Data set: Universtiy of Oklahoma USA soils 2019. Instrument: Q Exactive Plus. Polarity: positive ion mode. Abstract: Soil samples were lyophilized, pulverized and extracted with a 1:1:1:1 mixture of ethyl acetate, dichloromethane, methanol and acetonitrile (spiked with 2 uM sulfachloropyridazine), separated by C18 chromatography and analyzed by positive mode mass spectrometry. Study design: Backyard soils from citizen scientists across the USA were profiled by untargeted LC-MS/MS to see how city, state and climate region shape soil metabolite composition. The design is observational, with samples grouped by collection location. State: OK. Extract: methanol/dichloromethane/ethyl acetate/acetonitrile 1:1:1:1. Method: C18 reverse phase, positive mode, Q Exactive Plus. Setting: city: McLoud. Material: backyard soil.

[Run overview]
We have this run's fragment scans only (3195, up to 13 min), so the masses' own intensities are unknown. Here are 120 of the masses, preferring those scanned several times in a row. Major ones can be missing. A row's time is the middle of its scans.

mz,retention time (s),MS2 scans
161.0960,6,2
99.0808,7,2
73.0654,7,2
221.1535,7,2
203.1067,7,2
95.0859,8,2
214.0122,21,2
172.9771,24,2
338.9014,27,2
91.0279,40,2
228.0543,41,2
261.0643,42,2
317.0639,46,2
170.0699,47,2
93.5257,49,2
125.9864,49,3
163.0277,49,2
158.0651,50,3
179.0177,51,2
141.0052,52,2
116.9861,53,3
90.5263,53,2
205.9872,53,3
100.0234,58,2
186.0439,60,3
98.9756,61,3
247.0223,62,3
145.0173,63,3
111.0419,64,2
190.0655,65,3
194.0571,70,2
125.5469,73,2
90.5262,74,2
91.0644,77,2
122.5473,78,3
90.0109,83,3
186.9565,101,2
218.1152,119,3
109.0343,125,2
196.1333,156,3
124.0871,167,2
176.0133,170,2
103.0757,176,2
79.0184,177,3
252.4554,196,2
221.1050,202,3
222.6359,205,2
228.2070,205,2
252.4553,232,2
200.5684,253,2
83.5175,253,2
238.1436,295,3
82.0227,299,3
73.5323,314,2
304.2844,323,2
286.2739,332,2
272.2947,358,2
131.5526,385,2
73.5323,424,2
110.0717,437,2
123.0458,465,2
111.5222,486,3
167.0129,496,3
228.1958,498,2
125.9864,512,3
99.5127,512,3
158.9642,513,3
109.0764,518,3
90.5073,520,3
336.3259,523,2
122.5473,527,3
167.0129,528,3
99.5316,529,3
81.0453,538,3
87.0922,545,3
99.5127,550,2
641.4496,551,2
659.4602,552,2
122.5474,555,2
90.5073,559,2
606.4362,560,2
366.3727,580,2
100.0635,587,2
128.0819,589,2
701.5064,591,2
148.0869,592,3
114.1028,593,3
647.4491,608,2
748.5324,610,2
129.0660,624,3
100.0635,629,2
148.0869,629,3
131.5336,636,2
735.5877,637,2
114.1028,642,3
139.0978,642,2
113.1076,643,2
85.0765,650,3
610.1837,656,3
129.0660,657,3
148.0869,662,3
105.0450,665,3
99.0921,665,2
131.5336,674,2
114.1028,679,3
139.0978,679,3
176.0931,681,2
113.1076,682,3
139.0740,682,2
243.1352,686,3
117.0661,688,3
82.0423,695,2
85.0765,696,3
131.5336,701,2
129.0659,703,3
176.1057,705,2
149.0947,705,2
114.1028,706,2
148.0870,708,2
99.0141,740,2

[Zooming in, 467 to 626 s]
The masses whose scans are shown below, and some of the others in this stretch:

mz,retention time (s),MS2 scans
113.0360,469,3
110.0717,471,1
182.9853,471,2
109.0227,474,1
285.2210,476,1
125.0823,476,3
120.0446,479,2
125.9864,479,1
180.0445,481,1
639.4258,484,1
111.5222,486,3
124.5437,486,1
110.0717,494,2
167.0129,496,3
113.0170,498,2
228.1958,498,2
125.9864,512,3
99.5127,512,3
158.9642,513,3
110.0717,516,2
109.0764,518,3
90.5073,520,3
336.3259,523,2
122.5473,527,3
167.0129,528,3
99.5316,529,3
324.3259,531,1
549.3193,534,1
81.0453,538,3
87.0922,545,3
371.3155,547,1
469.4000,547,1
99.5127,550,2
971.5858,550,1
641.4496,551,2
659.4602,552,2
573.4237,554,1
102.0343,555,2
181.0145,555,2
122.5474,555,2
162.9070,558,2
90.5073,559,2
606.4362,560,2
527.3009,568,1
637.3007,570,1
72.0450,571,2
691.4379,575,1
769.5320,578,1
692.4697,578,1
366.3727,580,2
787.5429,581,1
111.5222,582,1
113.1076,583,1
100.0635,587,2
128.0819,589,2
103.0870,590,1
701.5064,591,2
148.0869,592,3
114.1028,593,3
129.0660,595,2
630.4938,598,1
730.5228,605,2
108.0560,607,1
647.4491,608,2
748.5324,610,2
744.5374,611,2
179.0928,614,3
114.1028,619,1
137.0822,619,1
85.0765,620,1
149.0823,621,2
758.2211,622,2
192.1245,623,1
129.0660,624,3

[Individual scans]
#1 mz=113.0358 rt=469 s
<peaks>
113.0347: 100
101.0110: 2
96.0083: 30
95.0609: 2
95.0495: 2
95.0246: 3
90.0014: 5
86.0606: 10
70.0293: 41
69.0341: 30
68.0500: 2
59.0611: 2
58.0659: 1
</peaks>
[M+H]+ of C4H4N2O2; best candidate, uncertain: Uracil, O=c1cc[nH]c(=O)[nH]1.
Structure candidates for C4H4N2O2 [M+H]+, most likely first:
0.52 Uracil, O=c1cc[nH]c(=O)[nH]1
0.48 other
Peaks:
70.0293 C3H4NO+ (loss of HNCO)
95.0246 C4H3N2O+ (loss of H2O)
96.0083 C4H2NO2+ (loss of NH3)
113.0347 C4H5N2O2+ (precursor)

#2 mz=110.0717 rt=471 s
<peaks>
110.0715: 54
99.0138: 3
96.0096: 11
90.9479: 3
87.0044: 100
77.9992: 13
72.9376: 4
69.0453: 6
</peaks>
Ion C5H8N3+, likely [M+H]+ of C5H7N3; structure open. Much of the strong signal is not assigned to this ion.

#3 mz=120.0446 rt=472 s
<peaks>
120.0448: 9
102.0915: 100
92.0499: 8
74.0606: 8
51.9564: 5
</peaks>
Ion formula probably C7H6NO+. The call may need more than this one scan.

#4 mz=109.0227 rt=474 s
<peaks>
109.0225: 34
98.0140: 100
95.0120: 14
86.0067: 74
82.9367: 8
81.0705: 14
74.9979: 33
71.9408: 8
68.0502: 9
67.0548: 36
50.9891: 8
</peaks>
No confident formula. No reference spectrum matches.

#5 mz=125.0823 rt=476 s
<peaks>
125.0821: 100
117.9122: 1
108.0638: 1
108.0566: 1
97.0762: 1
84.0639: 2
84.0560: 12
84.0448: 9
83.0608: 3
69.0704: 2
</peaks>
Small ions: 97.0762 C5H9N2+, 84.0448 C4H6NO+, 83.0608 C4H7N2+, 69.0704 C5H9+. No confident formula. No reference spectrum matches.

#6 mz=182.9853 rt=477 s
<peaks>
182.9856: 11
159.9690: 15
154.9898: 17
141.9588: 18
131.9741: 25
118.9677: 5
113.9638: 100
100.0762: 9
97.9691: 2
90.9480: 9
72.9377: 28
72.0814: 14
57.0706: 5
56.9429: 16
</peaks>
Reads as inorganic or metal-containing ion.

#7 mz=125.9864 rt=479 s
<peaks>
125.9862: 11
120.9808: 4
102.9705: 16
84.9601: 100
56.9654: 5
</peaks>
Probably not a sample metabolite as such: calcium adduct ion, CaC3H4NO2+.

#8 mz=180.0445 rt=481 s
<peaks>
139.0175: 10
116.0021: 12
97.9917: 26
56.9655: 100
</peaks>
Probably not a sample metabolite as such: calcium adduct ion, CaC6H10N3O+.

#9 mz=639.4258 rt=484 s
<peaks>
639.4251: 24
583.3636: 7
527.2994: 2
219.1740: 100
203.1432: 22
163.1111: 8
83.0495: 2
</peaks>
[M+H]+ of C39H58O7; best candidate, uncertain: CC(C)(C)c1cc(CCC(=O)OCC2(COC(=O)CCc3cc(C(C)(C)C)c(O)c(C(C)(C)C)c3)COC2)cc(C(C)(C)C)c1O.
Structure candidates for C39H58O7 [M+H]+, most likely first:
0.50 CC(C)(C)c1cc(CCC(=O)OCC2(COC(=O)CCc3cc(C(C)(C)C)c(O)c(C(C)(C)C)c3)COC2)cc(C(C)(C)C)c1O
0.50 other
Peaks:
163.1111 C11H15O+
203.1432 C14H19O+
219.1740 C15H23O+
583.3636 C35H51O7+ (loss of C4H8)
639.4251 C39H59O7+ (precursor)

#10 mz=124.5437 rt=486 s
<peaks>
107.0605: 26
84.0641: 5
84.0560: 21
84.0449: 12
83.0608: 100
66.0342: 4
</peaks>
No confident formula. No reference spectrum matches.

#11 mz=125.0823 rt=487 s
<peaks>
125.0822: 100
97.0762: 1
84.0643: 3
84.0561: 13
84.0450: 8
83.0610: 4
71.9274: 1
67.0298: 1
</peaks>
Small ions: 97.0762 C5H9N2+, 84.0450 C4H6NO+, 83.0610 C4H7N2+, 67.0298 C3H3N2+. No confident formula. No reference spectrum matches.

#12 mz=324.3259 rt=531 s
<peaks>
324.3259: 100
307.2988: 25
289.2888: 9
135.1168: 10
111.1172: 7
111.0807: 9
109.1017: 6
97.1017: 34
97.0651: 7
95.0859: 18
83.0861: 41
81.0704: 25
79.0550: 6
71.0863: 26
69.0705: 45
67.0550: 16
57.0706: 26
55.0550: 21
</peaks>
Composition C21H42NO+; not identified further. Class: Fatty Acyls.
Peaks:
55.0550 C4H7+
57.0706 C4H9+
67.0550 C5H7+
69.0705 C5H9+
71.0863 C5H11+
79.0550 C6H7+
81.0704 C6H9+
83.0861 C6H11+
95.0859 C7H11+
97.0651 C6H9O+
97.1017 C7H13+
109.1017 C8H13+
111.0807 C7H11O+
111.1172 C8H15+
135.1168 C10H15+
289.2888 C21H37+ (loss of H2O + NH3)
307.2988 C21H39O+ (loss of NH3)
324.3259 C21H42NO+ (precursor)

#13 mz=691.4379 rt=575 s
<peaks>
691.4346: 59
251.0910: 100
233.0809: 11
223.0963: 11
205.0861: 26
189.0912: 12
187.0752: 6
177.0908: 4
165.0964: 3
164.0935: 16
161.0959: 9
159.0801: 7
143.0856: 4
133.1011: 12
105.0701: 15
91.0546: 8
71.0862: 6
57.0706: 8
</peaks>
Small ions: 133.1011 C10H13+, 105.0701 C8H9+, 91.0546 C7H7+, 71.0862 C5H11+, 57.0706 C4H9+. Ranked ion formulas (unconfirmed): C46H59O5+ 0.19. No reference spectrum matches.

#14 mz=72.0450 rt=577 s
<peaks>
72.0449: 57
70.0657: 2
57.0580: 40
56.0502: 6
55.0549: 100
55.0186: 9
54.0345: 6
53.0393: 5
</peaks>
Composition C3H6NO+; not identified further. This scan alone may not settle the call.

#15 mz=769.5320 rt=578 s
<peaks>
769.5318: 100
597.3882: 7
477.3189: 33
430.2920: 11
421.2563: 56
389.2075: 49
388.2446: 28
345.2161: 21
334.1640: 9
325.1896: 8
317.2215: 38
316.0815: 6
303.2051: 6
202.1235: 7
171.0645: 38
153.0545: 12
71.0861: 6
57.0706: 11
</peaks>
Small ions: 71.0861 C5H11+, 57.0706 C4H9+. No confident formula. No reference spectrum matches.

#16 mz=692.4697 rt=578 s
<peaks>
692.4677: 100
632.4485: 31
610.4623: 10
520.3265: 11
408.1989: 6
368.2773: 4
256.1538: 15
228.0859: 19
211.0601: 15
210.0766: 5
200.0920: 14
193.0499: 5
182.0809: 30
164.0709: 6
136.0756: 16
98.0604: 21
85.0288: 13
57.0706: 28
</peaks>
Mass differences fit C2H4O2 to 632.4485. Small ions: 85.0288 C4H5O2+, 57.0706 C4H9+. No confident formula. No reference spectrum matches.

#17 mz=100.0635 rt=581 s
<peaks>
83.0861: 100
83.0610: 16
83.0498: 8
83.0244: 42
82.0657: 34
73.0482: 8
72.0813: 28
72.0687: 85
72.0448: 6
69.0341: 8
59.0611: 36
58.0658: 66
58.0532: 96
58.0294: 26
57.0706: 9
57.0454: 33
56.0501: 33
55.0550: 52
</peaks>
Mass differences fit CO to 72.0687, C2H2O to 58.0532. Small ions: 83.0610 C4H7N2+, 72.0448 C3H6NO+, 59.0611 C2H7N2+, 58.0658 C3H8N+, 58.0294 C2H4NO+, 57.0454 C2H5N2+, 56.0501 C3H6N+, 55.0550 C4H7+. No confident formula. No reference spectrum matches.

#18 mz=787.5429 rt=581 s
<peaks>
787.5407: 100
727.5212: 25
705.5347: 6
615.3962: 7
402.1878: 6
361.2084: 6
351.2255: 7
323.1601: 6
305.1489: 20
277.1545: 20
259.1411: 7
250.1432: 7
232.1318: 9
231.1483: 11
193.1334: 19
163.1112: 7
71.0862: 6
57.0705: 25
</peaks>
Mass differences fit C2H4O2 to 727.5212. Small ions: 71.0862 C5H11+, 57.0705 C4H9+. No confident formula. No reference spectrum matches.

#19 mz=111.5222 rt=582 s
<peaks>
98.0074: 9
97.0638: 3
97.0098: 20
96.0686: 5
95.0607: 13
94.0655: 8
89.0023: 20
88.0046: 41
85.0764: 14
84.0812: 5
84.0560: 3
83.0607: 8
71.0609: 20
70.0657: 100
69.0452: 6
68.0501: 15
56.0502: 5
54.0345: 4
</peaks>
No confident formula. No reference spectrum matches.

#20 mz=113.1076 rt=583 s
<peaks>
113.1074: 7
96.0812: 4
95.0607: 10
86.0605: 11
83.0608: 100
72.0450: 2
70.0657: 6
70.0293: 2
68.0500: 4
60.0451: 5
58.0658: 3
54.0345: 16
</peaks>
Ion C6H13N2+, likely [M+H]+ of C6H12N2; structure open.
Peaks:
54.0345 C3H4N+ (loss of C3H9N)
70.0657 C4H8N+ (loss of C2H5N)
83.0608 C4H7N2+ (loss of C2H6)
96.0812 C6H10N+ (loss of NH3)
113.1074 C6H13N2+ (precursor)

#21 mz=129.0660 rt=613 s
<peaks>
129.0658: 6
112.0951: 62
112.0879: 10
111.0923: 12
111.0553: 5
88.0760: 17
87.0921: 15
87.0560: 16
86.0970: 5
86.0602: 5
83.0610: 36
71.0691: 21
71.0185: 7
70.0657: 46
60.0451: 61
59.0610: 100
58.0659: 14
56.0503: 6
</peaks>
Composition C5H9N2O2+; not identified further.
Peaks:
56.0503 C3H6N+ (loss of C2H3NO2)
58.0659 C3H8N+ (loss of C2HNO2)
59.0610 C2H7N2+ (loss of C3H2O2)
60.0451 C2H6NO+ (loss of C3H3NO)
70.0657 C4H8N+ (loss of CHNO2)
83.0610 C4H7N2+ (loss of CH2O2)
86.0602 C4H8NO+ (loss of HNCO)
87.0560 C3H7N2O+ (loss of C2H2O)
111.0553 C5H7N2O+ (loss of H2O)
129.0658 C5H9N2O2+ (precursor)

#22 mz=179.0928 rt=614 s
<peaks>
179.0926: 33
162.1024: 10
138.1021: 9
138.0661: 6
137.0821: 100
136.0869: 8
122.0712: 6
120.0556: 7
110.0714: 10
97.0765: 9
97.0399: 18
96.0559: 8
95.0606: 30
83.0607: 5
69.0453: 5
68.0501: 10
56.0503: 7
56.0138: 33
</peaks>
Composition C8H11N4O+; not identified further.
Structure candidates for C8H10N4O [M+H]+, most likely first:
0.15 5-methyl-3-[(5-methylpyrazol-1-yl)methyl]-1,2,4-oxadiazole, Cc1nc(Cn2nccc2C)no1
0.05 5-methyl-3-[(3-methylpyrazol-1-yl)methyl]-1,2,4-oxadiazole, Cc1ccn(Cc2noc(C)n2)n1
0.80 other
Peaks:
56.0138 C2H2NO+
56.0503 C3H6N+
68.0501 C4H6N+
69.0453 C3H5N2+
83.0607 C4H7N2+ (loss of C4H4N2O)
95.0606 C5H7N2+ (loss of C3H4N2O)
96.0559 C4H6N3+ (loss of C4H5NO)
97.0399 C4H5N2O+ (loss of C4H6N2)
97.0765 C5H9N2+ (loss of C3H2N2O)
110.0714 C5H8N3+ (loss of C3H3NO)
120.0556 C6H6N3+ (loss of C2H5NO)
122.0712 C6H8N3+ (loss of C2H3NO)
136.0869 C7H10N3+ (loss of HNCO)
137.0821 C6H9N4+ (loss of C2H2O)
138.0661 C6H8N3O+ (loss of C2H3N)
179.0926 C8H11N4O+ (precursor)

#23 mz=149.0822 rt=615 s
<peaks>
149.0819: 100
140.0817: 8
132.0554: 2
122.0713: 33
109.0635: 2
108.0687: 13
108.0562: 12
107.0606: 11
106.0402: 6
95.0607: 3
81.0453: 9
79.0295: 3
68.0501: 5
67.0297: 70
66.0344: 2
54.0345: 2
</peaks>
Composition C7H9N4+; not identified further.
Peaks:
67.0297 C3H3N2+ (loss of C4H6N2)
68.0501 C4H6N+ (loss of C3H3N3)
79.0295 C4H3N2+ (loss of C3H6N2)
81.0453 C4H5N2+ (loss of C3H4N2)
106.0402 C5H4N3+ (loss of C2H5N)
107.0606 C6H7N2+ (loss of CH2N2)
108.0562 C5H6N3+ (loss of C2H3N)
108.0687 C6H8N2+•
122.0713 C6H8N3+ (loss of HCN)
149.0819 C7H9N4+ (precursor)

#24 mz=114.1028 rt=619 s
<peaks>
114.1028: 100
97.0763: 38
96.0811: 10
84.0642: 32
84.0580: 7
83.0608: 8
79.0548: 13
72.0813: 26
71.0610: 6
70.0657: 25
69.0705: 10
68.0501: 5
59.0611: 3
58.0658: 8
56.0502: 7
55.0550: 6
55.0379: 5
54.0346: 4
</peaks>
Composition C5H12N3+; not identified further.
Peaks:
54.0346 C3H4N+ (loss of C2H8N2)
55.0550 C4H7+ (loss of CH5N3)
56.0502 C3H6N+ (loss of C2H6N2)
58.0658 C3H8N+ (loss of C2H4N2)
59.0611 C2H7N2+ (loss of C3H5N)
68.0501 C4H6N+ (loss of CH6N2)
70.0657 C4H8N+ (loss of CH4N2)
71.0610 C3H7N2+ (loss of C2H5N)
72.0813 C4H10N+ (loss of CH2N2)
83.0608 C4H7N2+ (loss of CH5N)
97.0763 C5H9N2+ (loss of NH3)
114.1028 C5H12N3+ (precursor)

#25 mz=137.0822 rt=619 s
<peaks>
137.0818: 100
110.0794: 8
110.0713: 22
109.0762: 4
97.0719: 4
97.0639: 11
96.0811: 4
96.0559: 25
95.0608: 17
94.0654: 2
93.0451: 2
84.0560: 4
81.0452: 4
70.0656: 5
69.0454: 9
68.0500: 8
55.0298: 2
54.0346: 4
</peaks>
Composition C6H9N4+; not identified further.
Peaks:
54.0346 C3H4N+ (loss of C3H5N3)
55.0298 C2H3N2+ (loss of C4H6N2)
68.0500 C4H6N+ (loss of C2H3N3)
69.0454 C3H5N2+ (loss of C3H4N2)
70.0656 C4H8N+ (loss of C2HN3)
81.0452 C4H5N2+ (loss of C2H4N2)
84.0560 C3H6N3+ (loss of C3H3N)
93.0451 C5H5N2+ (loss of CH4N2)
95.0608 C5H7N2+ (loss of CH2N2)
96.0559 C4H6N3+ (loss of C2H3N)
110.0713 C5H8N3+ (loss of HCN)
137.0818 C6H9N4+ (precursor)

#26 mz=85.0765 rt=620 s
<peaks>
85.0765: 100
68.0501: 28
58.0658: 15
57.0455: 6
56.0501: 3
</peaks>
Composition C4H9N2+; not identified further.
Structure candidates for C4H8N2 [M+H]+, most likely first:
0.23 4-aminobutanenitrile, N#CCCCN
0.04 3,4-dihydro-2H-pyrrol-5-amine, NC1=NCCC1
0.73 other
Peaks:
56.0501 C3H6N+ (loss of CH3N)
57.0455 C2H5N2+ (loss of C2H4)
58.0658 C3H8N+ (loss of HCN)
68.0501 C4H6N+ (loss of NH3)
85.0765 C4H9N2+ (precursor)

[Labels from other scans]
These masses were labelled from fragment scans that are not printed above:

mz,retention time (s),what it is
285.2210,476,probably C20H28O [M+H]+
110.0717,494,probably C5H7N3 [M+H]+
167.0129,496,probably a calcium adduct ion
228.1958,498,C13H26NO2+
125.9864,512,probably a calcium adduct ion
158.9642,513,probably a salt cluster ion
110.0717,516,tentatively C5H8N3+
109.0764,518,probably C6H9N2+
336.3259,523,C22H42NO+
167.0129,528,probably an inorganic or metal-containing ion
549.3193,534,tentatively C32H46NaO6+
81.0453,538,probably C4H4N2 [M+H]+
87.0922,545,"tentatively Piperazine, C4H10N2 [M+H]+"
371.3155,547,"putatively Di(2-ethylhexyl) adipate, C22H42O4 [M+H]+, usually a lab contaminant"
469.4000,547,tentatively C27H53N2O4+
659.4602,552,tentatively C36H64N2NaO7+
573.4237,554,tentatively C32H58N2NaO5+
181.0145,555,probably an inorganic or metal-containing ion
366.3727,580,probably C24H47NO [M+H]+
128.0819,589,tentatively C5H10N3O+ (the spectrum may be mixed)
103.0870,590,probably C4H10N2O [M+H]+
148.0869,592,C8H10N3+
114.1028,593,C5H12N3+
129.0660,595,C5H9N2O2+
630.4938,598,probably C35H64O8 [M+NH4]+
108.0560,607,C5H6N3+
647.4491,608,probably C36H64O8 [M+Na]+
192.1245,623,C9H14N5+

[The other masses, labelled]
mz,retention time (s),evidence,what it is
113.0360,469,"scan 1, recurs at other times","tentatively Uracil, C4H4N2O2 [M+H]+ (perhaps background, or a peak's tail)"
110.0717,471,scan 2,probably C5H7N3 [M+H]+ (the spectrum may be mixed)
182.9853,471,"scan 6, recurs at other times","probably an inorganic or metal-containing ion (perhaps background, or a peak's tail)"
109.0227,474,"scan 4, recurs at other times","not assigned (perhaps background, or a peak's tail)"
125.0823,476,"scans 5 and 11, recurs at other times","not assigned (perhaps background, or a peak's tail)"
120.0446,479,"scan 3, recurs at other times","tentatively C7H6NO+ (perhaps background, or a peak's tail)"
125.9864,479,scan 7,probably a calcium adduct ion
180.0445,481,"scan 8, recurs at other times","probably a calcium adduct ion (perhaps background, or a peak's tail)"
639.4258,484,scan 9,"tentatively CC(C)(C)c1cc(CCC(=O)OCC2(COC(=O)CCc3cc(C(C)(C)C)c(O)c(C(C)(C)C)c3)COC2)cc(C(C)(C)C)c1O, C39H58O7 [M+H]+, usually a lab contaminant"
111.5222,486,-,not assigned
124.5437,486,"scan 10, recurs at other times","not assigned (perhaps background, or a peak's tail)"
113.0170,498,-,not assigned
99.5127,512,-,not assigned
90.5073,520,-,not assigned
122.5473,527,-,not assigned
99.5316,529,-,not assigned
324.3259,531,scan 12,C21H42NO+
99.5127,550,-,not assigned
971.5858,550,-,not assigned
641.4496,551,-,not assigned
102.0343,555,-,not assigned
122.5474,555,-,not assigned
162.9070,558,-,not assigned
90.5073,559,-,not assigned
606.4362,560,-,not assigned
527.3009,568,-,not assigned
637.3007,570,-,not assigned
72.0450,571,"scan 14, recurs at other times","probably C3H6NO+ (perhaps background, or a peak's tail)"
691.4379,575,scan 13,not assigned
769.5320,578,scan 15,not assigned
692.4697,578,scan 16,not assigned
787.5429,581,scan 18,not assigned
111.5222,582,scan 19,not assigned
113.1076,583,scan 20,probably C6H12N2 [M+H]+
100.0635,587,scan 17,not assigned
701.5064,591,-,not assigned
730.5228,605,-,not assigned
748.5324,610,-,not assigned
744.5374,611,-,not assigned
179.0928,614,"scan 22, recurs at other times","C8H11N4O+ (perhaps background, or a peak's tail)"
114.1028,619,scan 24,C5H12N3+
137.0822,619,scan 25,C6H9N4+
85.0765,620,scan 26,C4H9N2+
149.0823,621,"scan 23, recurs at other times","C7H9N4+ (perhaps background, or a peak's tail)"
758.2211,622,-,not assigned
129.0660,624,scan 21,C5H9N2O2+